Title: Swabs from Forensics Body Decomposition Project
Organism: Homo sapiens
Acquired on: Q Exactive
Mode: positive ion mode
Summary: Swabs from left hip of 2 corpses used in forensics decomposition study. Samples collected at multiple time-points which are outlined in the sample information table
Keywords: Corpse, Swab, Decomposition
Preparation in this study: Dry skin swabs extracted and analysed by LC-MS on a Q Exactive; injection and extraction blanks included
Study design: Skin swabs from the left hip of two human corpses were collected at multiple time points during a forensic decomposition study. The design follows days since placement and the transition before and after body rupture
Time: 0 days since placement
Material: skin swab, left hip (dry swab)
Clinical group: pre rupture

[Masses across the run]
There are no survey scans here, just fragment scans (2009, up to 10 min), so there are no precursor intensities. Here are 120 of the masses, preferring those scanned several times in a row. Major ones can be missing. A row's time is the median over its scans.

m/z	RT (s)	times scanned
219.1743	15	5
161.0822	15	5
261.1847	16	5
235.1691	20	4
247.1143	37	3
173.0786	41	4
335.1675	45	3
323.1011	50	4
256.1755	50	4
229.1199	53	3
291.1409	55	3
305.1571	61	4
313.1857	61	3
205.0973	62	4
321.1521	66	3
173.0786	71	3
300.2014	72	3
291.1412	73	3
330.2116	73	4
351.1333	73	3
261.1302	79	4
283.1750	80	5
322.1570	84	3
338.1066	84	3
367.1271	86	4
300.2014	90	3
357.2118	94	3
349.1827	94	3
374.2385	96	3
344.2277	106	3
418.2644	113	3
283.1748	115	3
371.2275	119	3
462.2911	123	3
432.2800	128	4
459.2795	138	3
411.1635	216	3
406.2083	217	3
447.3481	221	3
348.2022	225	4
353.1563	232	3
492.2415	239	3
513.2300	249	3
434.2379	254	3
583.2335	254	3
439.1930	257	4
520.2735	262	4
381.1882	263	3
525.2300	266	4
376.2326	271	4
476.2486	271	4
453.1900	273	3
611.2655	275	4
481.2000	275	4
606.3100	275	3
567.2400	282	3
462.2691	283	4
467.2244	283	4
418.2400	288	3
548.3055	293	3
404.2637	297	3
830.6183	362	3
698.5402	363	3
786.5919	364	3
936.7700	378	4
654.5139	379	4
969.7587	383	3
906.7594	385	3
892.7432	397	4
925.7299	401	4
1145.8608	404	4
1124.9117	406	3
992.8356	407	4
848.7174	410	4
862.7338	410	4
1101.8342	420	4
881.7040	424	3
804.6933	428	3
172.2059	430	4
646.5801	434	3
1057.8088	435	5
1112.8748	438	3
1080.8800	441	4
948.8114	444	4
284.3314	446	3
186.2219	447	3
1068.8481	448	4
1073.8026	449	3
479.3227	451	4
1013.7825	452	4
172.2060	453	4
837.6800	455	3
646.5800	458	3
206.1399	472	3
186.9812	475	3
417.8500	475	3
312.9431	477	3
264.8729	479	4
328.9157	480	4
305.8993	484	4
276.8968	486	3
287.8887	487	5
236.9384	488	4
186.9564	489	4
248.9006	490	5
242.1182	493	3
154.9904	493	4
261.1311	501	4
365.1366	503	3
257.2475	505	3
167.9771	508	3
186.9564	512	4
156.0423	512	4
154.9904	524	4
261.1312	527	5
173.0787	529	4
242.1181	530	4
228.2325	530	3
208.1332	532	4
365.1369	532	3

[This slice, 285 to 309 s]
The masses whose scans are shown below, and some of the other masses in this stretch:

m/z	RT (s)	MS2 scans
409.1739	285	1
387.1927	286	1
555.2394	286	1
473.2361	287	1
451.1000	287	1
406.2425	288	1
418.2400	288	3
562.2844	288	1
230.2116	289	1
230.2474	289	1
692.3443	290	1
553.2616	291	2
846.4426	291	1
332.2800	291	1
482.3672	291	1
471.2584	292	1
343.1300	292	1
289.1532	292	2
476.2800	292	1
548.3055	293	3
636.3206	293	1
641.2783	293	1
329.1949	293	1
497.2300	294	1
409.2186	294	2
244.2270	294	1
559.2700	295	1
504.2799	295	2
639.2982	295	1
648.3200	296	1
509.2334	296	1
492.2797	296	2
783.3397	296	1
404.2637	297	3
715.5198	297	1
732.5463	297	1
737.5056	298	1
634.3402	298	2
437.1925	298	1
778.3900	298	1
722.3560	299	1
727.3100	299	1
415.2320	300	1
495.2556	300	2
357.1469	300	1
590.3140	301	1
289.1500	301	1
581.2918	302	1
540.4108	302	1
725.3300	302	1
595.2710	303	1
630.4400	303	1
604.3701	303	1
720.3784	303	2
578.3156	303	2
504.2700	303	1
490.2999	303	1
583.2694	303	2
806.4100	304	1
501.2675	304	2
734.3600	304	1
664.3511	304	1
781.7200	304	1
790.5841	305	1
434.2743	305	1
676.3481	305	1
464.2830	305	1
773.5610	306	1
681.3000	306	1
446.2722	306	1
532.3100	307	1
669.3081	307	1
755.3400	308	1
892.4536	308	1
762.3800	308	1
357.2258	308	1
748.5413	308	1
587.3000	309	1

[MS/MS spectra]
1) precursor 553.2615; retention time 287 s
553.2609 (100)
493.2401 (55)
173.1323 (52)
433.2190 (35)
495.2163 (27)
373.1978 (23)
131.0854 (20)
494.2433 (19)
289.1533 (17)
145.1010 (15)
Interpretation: Assigned ions: 493.2401 C24H38NaO9+, 433.2190 C22H34NaO7+, 173.1323 C13H17+. Likely formula C26H42O11 ([M+Na]+, ion C26H42NaO11+). (p = 0.91)

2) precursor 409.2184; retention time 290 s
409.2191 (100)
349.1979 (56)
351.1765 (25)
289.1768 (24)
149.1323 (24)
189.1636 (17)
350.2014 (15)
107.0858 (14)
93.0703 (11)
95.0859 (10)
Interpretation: Peaks explained: 349.1979 C18H30NaO5+, 289.1768 C16H26NaO3+, 189.1636 C14H21+, 149.1323 C11H17+. Likely formula C20H34O7 ([M+Na]+, ion C20H34NaO7+). (p = 0.93)

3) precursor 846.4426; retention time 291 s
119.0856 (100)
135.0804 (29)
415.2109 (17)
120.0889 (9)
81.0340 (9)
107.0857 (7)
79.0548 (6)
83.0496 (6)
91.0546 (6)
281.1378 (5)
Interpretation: By mass alone: 119.0856 C9H11+, 107.0857 C8H11+, 83.0496 C5H7O+, 81.0340 C5H5O+, 79.0548 C6H7+. Formula: undetermined. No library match.

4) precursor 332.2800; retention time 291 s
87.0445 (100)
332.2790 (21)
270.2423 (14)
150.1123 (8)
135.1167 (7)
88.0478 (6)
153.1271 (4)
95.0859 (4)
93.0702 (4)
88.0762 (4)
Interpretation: Fragments: 270.2423 C16H32NO2+, 153.1271 C10H17O+, 150.1123 C6H16NO3+, 135.1167 C10H15+, 95.0859 C7H11+, 87.0445 C4H7O2+. Ion formula probably C18H38NO4+. (p = 0.65)

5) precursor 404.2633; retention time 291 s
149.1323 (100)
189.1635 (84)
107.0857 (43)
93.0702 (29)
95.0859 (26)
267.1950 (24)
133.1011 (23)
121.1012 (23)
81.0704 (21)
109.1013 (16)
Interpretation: Comes out with scan 2, and the two masses fit one molecule, C20H34O7, as [M+Na]+ there and [M+NH4]+ here. That would make the ion C20H38NO7+.

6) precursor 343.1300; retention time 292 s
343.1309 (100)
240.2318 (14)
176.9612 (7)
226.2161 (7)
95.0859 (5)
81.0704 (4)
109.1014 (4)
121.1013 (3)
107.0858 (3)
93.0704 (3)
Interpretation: Ion formula probably C13H24N2NaO5S+. This spectrum alone may not be enough to confirm it.

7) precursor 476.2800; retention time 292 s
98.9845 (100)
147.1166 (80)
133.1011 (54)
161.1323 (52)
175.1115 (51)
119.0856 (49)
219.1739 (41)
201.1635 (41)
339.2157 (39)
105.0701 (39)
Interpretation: By mass alone: 161.1323 C12H17+, 147.1166 C11H15+, 119.0856 C9H11+, 105.0701 C8H9+. Formula: undetermined. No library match.

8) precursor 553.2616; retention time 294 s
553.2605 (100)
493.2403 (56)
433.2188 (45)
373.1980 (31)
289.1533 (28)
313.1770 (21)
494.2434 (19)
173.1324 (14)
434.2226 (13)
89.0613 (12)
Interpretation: Mass differences fit C2H4O2 to 493.2403, C6H12O6 to 373.1980. Assigned ions: 493.2403 C24H38NaO9+, 433.2188 C22H34NaO7+, 373.1980 C20H30NaO5+, 313.1770 C18H26NaO3+. Likely formula C26H42O11 ([M+Na]+, ion C26H42NaO11+). (p = 0.89)

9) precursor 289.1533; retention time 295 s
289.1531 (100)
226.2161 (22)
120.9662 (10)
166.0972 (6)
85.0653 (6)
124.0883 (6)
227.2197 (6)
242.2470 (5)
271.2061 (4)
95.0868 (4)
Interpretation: By mass alone: 166.0972 C8H12N3O+, 85.0653 C5H9O+. Formula: undetermined. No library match.

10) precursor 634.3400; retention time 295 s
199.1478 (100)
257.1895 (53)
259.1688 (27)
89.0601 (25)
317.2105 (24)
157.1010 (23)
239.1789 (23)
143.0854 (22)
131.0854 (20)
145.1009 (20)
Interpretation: Peaks explained: 259.1688 C17H23O2+, 257.1895 C18H25O+, 199.1478 C15H19+. Likely formula C30H48O13 ([M+NH4]+, ion C30H52NO13+). (p = 0.97)

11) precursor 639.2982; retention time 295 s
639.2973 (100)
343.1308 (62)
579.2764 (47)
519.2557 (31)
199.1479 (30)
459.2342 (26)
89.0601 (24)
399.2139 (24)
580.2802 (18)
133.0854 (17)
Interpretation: Likely formula C30H48O13 ([M+Na]+, ion C30H48NaO13+). Another ion of the same compound would help confirm this. (p = 0.91)

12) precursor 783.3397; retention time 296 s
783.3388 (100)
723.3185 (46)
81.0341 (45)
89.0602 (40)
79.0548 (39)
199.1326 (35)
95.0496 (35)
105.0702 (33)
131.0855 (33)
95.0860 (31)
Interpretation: Mass differences fit C2H4O2 to 723.3185. By mass alone: 105.0702 C8H9+, 95.0496 C6H7O+, 89.0602 C4H9O2+, 81.0341 C5H5O+, 79.0548 C6H7+. Possible markers: 89.0602 (polyethylene glycol unit). Formula: undetermined. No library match.

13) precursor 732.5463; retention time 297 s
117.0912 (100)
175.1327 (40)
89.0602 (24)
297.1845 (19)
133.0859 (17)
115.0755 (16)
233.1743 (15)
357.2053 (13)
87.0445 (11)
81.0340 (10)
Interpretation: Fragments: 175.1327 C9H19O3+, 117.0912 C6H13O2+. [M+NH4]+ of C36H74O13; best candidate, uncertain: PPG (12), CC(O)COC(C)COC(C)COC(C)COC(C)COC(C)COC(C)COC(C)COC(C)COC(C)COC(C)COC(C)CO. (p = 0.65). Class: Organooxygen compounds.
Chance of each structure for C36H74O13 [M+NH4]+: 65% PPG (12), CC(O)COC(C)COC(C)COC(C)COC(C)COC(C)COC(C)COC(C)COC(C)COC(C)COC(C)COC(C)CO | 5% OCCCOCCCOCCCOCCCOCCCOCCCOCCCOCCCOCCCOCCCOCCCOCCCO | 30% none of these

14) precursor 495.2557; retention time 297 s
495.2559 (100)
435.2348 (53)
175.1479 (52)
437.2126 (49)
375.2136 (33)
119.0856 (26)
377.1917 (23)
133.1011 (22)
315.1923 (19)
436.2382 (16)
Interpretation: Mass differences fit C2H4O2 to 435.2348, C6H12O6 to 315.1923. Likely formula C24H40O9 ([M+Na]+, ion C24H40NaO9+). A better scan would help confirm this. (p = 0.83)

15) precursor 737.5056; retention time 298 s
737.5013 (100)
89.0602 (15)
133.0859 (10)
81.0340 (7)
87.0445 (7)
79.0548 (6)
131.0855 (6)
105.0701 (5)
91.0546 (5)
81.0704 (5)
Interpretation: Ion formula probably C36H74NaO13+. Another ion of the same compound would help confirm this. (p = 0.58)

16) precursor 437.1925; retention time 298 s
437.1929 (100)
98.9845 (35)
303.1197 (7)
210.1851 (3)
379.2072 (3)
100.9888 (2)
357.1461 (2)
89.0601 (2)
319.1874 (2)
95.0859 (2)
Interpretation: Likely formula C24H30O6 ([M+Na]+, ion C24H30NaO6+). A better scan would help confirm this. (p = 0.81).
Chance of each structure for C24H30O6 [M+Na]+: 19% Dimethyldibenzylidene sorbitol, Cc1ccc(C2OC3COC(c4ccc(C)c(C)c4)OC3C(C(O)CO)O2)cc1C | 4% CCc1ccc(C2OC3COC(c4ccc(CC)cc4)OC3C(C(O)CO)O2)cc1 | 4% Cc1ccc(C2OC3COC(c4ccc(C)cc4C)OC3C(C(O)CO)O2)c(C)c1 | 3% Cc1ccc(C2OCC(C3OC(c4ccc(C)c(C)c4)OC3C(O)CO)O2)cc1C | 70% none of these

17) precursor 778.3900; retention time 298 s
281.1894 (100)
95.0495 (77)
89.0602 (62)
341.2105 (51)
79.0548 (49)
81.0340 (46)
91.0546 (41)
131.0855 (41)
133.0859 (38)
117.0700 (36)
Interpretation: Ion formula probably C36H60NO17+. (p = 0.61)

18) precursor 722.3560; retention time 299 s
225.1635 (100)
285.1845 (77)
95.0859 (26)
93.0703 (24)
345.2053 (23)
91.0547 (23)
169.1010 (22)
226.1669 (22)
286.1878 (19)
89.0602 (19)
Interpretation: By mass alone: 169.1010 C13H13+, 95.0859 C7H11+, 93.0703 C7H9+, 91.0547 C7H7+, 89.0602 C4H9O2+. Possible markers: 91.0547 (benzyl or tropylium), 89.0602 (polyethylene glycol unit). Formula: undetermined. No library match.

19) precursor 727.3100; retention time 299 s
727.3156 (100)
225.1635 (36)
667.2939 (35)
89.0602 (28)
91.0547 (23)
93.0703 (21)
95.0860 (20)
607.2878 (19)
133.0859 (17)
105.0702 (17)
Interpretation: By mass alone: 105.0702 C8H9+, 95.0860 C7H11+, 93.0703 C7H9+, 91.0547 C7H7+, 89.0602 C4H9O2+. Possible markers: 91.0547 (benzyl or tropylium), 89.0602 (polyethylene glycol unit). Formula candidates: C42H47O11+, score 0.50. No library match.

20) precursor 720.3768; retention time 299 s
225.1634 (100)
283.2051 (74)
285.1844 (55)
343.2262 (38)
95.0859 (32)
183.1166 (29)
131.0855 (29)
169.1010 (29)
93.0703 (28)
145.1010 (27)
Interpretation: By mass alone: 169.1010 C13H13+, 145.1010 C11H13+, 131.0855 C10H11+, 95.0859 C7H11+, 93.0703 C7H9+. Formula candidates: C34H58NO15+, score 0.24. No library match.

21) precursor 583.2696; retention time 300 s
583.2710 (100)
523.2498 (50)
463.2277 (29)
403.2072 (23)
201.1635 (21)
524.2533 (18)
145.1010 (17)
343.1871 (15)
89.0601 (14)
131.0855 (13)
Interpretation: Mass differences fit C2H4O2 to 523.2498, C6H12O6 to 403.2072. Assigned product ions: 523.2498 C25H40NaO10+, 201.1635 C15H21+. Ion formula probably C27H44NaO12+. (p = 0.75)

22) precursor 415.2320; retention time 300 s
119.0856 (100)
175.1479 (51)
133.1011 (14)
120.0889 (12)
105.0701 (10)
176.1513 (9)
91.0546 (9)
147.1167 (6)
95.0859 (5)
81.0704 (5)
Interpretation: Fragment formulas: 175.1479 C13H19+, 119.0856 C9H11+, 105.0701 C8H9+. Likely formula C21H34O8 ([M+H]+, ion C21H35O8+). (p = 0.89).
Chance of each structure for C21H34O8 [M+H]+: 11% CC(=O)OC(C)C=CC1=C(C)CC(OC2OC(CO)C(O)C(O)C2O)CC1(C)C (in silico) | 89% none of these

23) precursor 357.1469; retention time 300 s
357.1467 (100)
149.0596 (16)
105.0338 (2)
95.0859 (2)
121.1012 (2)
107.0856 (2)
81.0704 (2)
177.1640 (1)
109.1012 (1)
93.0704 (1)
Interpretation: By mass alone: 121.1012 C9H13+, 109.1012 C8H13+, 107.0856 C8H11+, 95.0859 C7H11+, 81.0704 C6H9+. Formula candidates: C24H21O3+, score 0.22. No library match.

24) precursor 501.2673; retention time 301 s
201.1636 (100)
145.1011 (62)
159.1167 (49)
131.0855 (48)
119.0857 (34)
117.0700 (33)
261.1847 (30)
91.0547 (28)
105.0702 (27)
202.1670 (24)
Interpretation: Assigned ions: 201.1636 C15H21+, 159.1167 C12H15+, 145.1011 C11H13+, 131.0855 C10H11+, 119.0857 C9H11+, 117.0700 C9H9+. Ion formula probably C25H41O10+. (p = 0.59)

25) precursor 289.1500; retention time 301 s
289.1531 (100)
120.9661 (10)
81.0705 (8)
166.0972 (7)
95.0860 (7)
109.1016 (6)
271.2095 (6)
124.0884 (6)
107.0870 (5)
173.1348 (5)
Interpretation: By mass alone: 166.0972 C8H12N3O+, 81.0705 C6H9+. Formula: undetermined. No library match.

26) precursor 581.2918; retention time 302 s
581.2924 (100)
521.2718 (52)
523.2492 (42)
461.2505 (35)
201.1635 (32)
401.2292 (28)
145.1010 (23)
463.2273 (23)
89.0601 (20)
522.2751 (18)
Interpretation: Mass differences fit C2H4O2 to 521.2718, C6H12O6 to 401.2292. Ion formula probably C28H46NaO11+. Another ion of the same compound would help confirm this. (p = 0.57)

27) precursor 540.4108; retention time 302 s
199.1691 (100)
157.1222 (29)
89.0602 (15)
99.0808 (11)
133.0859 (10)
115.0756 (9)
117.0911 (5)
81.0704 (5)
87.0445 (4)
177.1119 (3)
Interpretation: Peaks explained: 199.1691 C12H23O2+, 157.1222 C9H17O2+, 117.0911 C6H13O2+, 115.0756 C6H11O2+, 99.0808 C6H11O+, 89.0602 C4H9O2+. Ion formula probably C27H58NO9+. (p = 0.54).
Chance of each structure for C27H54O9 [M+NH4]+: 33% CCCCCCCCCC(=O)OCCOCCOCCOCCOCCOCCOCCOC(C)C | 67% none of these

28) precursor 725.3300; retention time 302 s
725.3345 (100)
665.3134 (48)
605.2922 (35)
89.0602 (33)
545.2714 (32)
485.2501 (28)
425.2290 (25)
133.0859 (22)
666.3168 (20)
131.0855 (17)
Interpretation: Assigned ions: 665.3134 C41H45O8+, 605.2922 C39H41O6+, 545.2714 C37H37O4+, 485.2501 C35H33O2+, 425.2290 C33H29+, 131.0855 C10H11+. Ion formula probably C43H49O10+. (p = 0.53)

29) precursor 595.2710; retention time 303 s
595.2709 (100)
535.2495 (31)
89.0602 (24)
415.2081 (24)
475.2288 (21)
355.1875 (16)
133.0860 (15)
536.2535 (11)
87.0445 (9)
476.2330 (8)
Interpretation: Mass differences fit C2H4O2 to 535.2495, C6H12O6 to 415.2081. Likely formula C28H44O12 ([M+Na]+, ion C28H44NaO12+). Another ion of the same compound would help confirm this. (p = 0.89)

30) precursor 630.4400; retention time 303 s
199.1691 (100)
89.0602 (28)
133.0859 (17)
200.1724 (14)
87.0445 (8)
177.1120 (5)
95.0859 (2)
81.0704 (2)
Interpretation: Fragments: 199.1691 C12H23O2+, 89.0602 C4H9O2+, 87.0445 C4H7O2+. [M+NH4]+ of C30H60O12; best candidate, uncertain: CCCCCCCCCC(=O)OCCOCCOCCOCCOCCOCCOCCOCCOCCOCCO. (p = 0.59).
Chance of each structure for C30H60O12 [M+NH4]+: 59% CCCCCCCCCC(=O)OCCOCCOCCOCCOCCOCCOCCOCCOCCOCCO | 41% none of these

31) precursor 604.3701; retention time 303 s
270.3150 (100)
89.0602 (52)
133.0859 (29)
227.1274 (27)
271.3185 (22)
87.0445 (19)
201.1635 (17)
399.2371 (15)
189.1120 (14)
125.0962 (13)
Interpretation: By mass alone: 89.0602 C4H9O2+, 87.0445 C4H7O2+. Possible markers: 89.0602 (polyethylene glycol unit). Formula candidates: C30H54NO11+, score 0.31. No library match.

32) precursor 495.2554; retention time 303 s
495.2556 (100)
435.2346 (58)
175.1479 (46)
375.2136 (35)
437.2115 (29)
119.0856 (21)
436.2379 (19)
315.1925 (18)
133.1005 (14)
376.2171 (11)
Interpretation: Mass differences fit C2H4O2 to 435.2346, C6H12O6 to 315.1925. Fragments: 435.2346 C22H36NaO7+, 175.1479 C13H19+. Likely formula C24H40O9 ([M+Na]+, ion C24H40NaO9+). (p = 0.78)

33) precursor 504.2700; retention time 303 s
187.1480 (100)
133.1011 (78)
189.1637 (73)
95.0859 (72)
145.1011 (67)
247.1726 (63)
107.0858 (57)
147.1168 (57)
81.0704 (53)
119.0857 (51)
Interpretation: By mass alone: 147.1168 C11H15+, 145.1011 C11H13+, 107.0858 C8H11+, 95.0859 C7H11+, 81.0704 C6H9+. Formula candidates: C26H38N3O7+, score 0.22. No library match.

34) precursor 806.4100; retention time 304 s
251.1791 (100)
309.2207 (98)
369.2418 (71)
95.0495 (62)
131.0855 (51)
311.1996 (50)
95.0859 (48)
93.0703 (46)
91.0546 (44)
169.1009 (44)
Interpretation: By mass alone: 131.0855 C10H11+, 95.0859 C7H11+, 95.0495 C6H7O+, 93.0703 C7H9+, 91.0546 C7H7+. Possible markers: 91.0546 (benzyl or tropylium). Formula: undetermined. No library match.

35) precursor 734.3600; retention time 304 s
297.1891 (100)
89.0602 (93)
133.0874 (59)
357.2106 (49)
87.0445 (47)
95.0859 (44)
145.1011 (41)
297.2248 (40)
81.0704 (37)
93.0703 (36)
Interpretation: By mass alone: 145.1011 C11H13+, 95.0859 C7H11+, 89.0602 C4H9O2+, 87.0445 C4H7O2+, 81.0704 C6H9+. Possible markers: 89.0602 (polyethylene glycol unit). Formula: undetermined. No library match.

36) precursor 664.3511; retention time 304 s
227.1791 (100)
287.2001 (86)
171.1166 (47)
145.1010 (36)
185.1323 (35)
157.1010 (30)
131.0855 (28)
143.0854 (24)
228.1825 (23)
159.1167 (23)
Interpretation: By mass alone: 171.1166 C13H15+, 157.1010 C12H13+, 145.1010 C11H13+, 143.0854 C11H11+, 131.0855 C10H11+. Formula: undetermined. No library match.

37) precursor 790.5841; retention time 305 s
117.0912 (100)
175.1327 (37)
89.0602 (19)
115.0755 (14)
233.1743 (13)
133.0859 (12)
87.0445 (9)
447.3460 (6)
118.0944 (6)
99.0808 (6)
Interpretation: Peaks explained: 175.1327 C9H19O3+, 117.0912 C6H13O2+, 115.0755 C6H11O2+, 89.0602 C4H9O2+. [M+NH4]+ of C39H80O14, probably CC(O)COC(C)COC(C)COC(C)COC(C)COC(C)COC(C)COC(C)COC(C)COC(C)COC(C)COC(C)COC(C)CO. (p = 0.72). Class: Organooxygen compounds.
Chance of each structure for C39H80O14 [M+NH4]+: 72% CC(O)COC(C)COC(C)COC(C)COC(C)COC(C)COC(C)COC(C)COC(C)COC(C)COC(C)COC(C)COC(C)CO | 28% none of these

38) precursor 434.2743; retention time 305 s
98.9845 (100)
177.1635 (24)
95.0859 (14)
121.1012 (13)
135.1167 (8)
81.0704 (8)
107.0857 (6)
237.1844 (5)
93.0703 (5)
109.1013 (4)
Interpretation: Assigned ions: 177.1635 C13H21+, 121.1012 C9H13+, 95.0859 C7H11+. Likely formula C21H36O8 ([M+NH4]+, ion C21H40NO8+). Some main peaks are unassigned, so the spectrum may be mixed.

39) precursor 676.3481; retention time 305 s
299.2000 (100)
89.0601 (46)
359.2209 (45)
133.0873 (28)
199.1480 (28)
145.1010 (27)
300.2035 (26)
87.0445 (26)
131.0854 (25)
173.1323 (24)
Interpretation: By mass alone: 173.1323 C13H17+, 145.1010 C11H13+, 131.0854 C10H11+, 89.0601 C4H9O2+, 87.0445 C4H7O2+. Possible markers: 89.0601 (polyethylene glycol unit). Formula candidates: C39H50NO9+, score 0.23. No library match.

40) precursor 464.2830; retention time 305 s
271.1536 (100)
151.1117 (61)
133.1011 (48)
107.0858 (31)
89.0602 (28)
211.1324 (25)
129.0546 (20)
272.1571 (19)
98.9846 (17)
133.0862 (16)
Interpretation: Likely formula C22H38O9 ([M+NH4]+, ion C22H42NO9+). (p = 0.82)

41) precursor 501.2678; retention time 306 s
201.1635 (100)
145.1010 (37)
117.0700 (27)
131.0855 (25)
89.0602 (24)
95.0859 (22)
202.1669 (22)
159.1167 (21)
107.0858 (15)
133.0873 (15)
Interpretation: Fragment formulas: 201.1635 C15H21+, 145.1010 C11H13+. Likely formula C25H40O10 ([M+H]+, ion C25H41O10+). (p = 0.79)

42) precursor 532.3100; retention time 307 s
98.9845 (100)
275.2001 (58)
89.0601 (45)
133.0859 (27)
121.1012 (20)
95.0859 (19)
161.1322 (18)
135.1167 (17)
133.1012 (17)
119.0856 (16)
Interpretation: Assigned ions: 275.2001 C18H27O2+, 121.1012 C9H13+, 89.0601 C4H9O2+. Likely formula C26H42O10 ([M+NH4]+, ion C26H46NO10+). (p = 0.92)

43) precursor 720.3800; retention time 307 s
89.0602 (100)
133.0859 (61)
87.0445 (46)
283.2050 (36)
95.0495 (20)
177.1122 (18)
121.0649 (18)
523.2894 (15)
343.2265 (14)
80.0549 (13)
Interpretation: Formula candidates: C34H58NO15+, score 0.66. If right, neutral C34H54O15, [M+NH4]+. Under C34H58NO15+: peaks explained: 523.2894 C28H43O9+, 283.2050 C20H27O+, 121.0649 C8H9O+, 95.0495 C6H7O+, 89.0602 C4H9O2+, 87.0445 C4H7O2+. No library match.

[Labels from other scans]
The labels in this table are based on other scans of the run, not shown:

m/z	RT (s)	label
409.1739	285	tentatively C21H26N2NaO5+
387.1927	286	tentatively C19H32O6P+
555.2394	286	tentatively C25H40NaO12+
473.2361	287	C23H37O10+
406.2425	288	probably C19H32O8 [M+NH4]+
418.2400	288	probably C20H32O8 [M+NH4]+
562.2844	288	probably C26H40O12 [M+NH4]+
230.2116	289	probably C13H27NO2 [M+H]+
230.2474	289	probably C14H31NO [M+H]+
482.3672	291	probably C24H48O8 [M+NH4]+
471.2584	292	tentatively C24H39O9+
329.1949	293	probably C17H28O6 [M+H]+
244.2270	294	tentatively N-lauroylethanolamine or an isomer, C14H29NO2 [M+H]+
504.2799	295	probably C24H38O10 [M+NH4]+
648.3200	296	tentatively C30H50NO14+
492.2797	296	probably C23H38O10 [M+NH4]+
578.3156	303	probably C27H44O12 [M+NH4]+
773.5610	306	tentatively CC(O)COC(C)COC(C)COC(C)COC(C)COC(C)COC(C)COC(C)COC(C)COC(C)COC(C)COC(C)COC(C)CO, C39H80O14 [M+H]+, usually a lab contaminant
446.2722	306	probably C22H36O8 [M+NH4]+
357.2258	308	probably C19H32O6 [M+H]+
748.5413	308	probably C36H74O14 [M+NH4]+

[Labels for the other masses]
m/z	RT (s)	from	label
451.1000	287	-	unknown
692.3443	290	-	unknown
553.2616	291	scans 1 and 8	probably C26H42O11 [M+Na]+
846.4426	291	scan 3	unknown
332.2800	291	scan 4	tentatively C18H38NO4+
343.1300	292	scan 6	tentatively C13H24N2NaO5S+
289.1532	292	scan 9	unknown
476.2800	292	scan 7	unknown
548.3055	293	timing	probably [M+NH4]+ of the molecule that gives 553.2616 (C26H42O11)
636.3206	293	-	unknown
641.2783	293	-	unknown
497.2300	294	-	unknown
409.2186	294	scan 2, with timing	probably [M+Na]+ of the molecule that gives 404.2637 (C20H34O7)
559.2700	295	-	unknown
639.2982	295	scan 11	probably C30H48O13 [M+Na]+
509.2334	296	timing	probably [M+Na]+ of the molecule that gives 504.2799 (C24H38O10)
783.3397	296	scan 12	unknown
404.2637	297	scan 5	probably C20H34O7 [M+NH4]+
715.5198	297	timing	probably [M+H]+ of the molecule that gives 732.5463 (tentatively PPG (12)), usually a lab contaminant
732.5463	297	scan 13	tentatively PPG (12), C36H74O13 [M+NH4]+, usually a lab contaminant
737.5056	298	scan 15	tentatively C36H74NaO13+
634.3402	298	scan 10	probably C30H48O13 [M+NH4]+
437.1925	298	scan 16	probably C24H30O6 [M+Na]+
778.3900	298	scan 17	tentatively C36H60NO17+
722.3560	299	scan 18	unknown
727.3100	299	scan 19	unknown
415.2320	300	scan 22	probably C21H34O8 [M+H]+
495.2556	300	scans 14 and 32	probably C24H40O9 [M+Na]+
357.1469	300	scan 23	unknown
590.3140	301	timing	probably [M+NH4]+ of the molecule that gives 595.2710 (C28H44O12)
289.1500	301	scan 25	unknown
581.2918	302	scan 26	tentatively C28H46NaO11+
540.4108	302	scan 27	tentatively C27H58NO9+
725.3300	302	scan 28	tentatively C43H49O10+
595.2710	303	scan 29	probably C28H44O12 [M+Na]+
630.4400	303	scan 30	tentatively CCCCCCCCCC(=O)OCCOCCOCCOCCOCCOCCOCCOCCOCCOCCO, C30H60O12 [M+NH4]+, usually a lab contaminant
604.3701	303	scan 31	unknown
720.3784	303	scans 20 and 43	unknown
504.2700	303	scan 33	unknown
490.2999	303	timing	probably [M+NH4]+ of the molecule that gives 495.2556 (C24H40O9)
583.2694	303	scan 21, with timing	probably [M+Na]+ of the molecule that gives 578.3156 (C27H44O12)
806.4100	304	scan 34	unknown
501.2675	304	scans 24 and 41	probably C25H40O10 [M+H]+
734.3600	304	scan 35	unknown
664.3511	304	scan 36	unknown
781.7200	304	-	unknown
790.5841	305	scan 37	likely CC(O)COC(C)COC(C)COC(C)COC(C)COC(C)COC(C)COC(C)COC(C)COC(C)COC(C)COC(C)COC(C)CO, C39H80O14 [M+NH4]+, usually a lab contaminant
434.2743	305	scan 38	probably C21H36O8 [M+NH4]+ (the spectrum may be mixed)
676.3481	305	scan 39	unknown
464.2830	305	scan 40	probably C22H38O9 [M+NH4]+
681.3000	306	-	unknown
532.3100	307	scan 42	probably C26H42O10 [M+NH4]+
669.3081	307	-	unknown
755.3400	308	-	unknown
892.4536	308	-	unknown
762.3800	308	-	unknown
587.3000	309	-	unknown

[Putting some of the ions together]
- At 291 s, 2 masses probably come from one molecule, C26H42O11: 553.2616 [M+Na]+ and 548.3055 [M+NH4]+.
- At 295 s, 2 masses probably come from one molecule, C24H38O10: 504.2799 [M+NH4]+ and 509.2334 [M+Na]+.
- At 297 s, 2 masses probably come from one molecule, C20H34O7: 404.2637 [M+NH4]+ and 409.2186 [M+Na]+.
- At 297 s, 2 masses probably come from one molecule, tentatively PPG (12) (C36H74O13), usually a lab contaminant: 732.5463 [M+NH4]+ and 715.5198 [M+H]+.
- At 300 s, 2 masses probably come from one molecule, C24H40O9: 495.2556 [M+Na]+ and 490.2999 [M+NH4]+.
- At 303 s, 2 masses probably come from one molecule, C28H44O12: 595.2710 [M+Na]+ and 590.3140 [M+NH4]+.
- At 303 s, 2 masses probably come from one molecule, C27H44O12: 578.3156 [M+NH4]+ and 583.2694 [M+Na]+.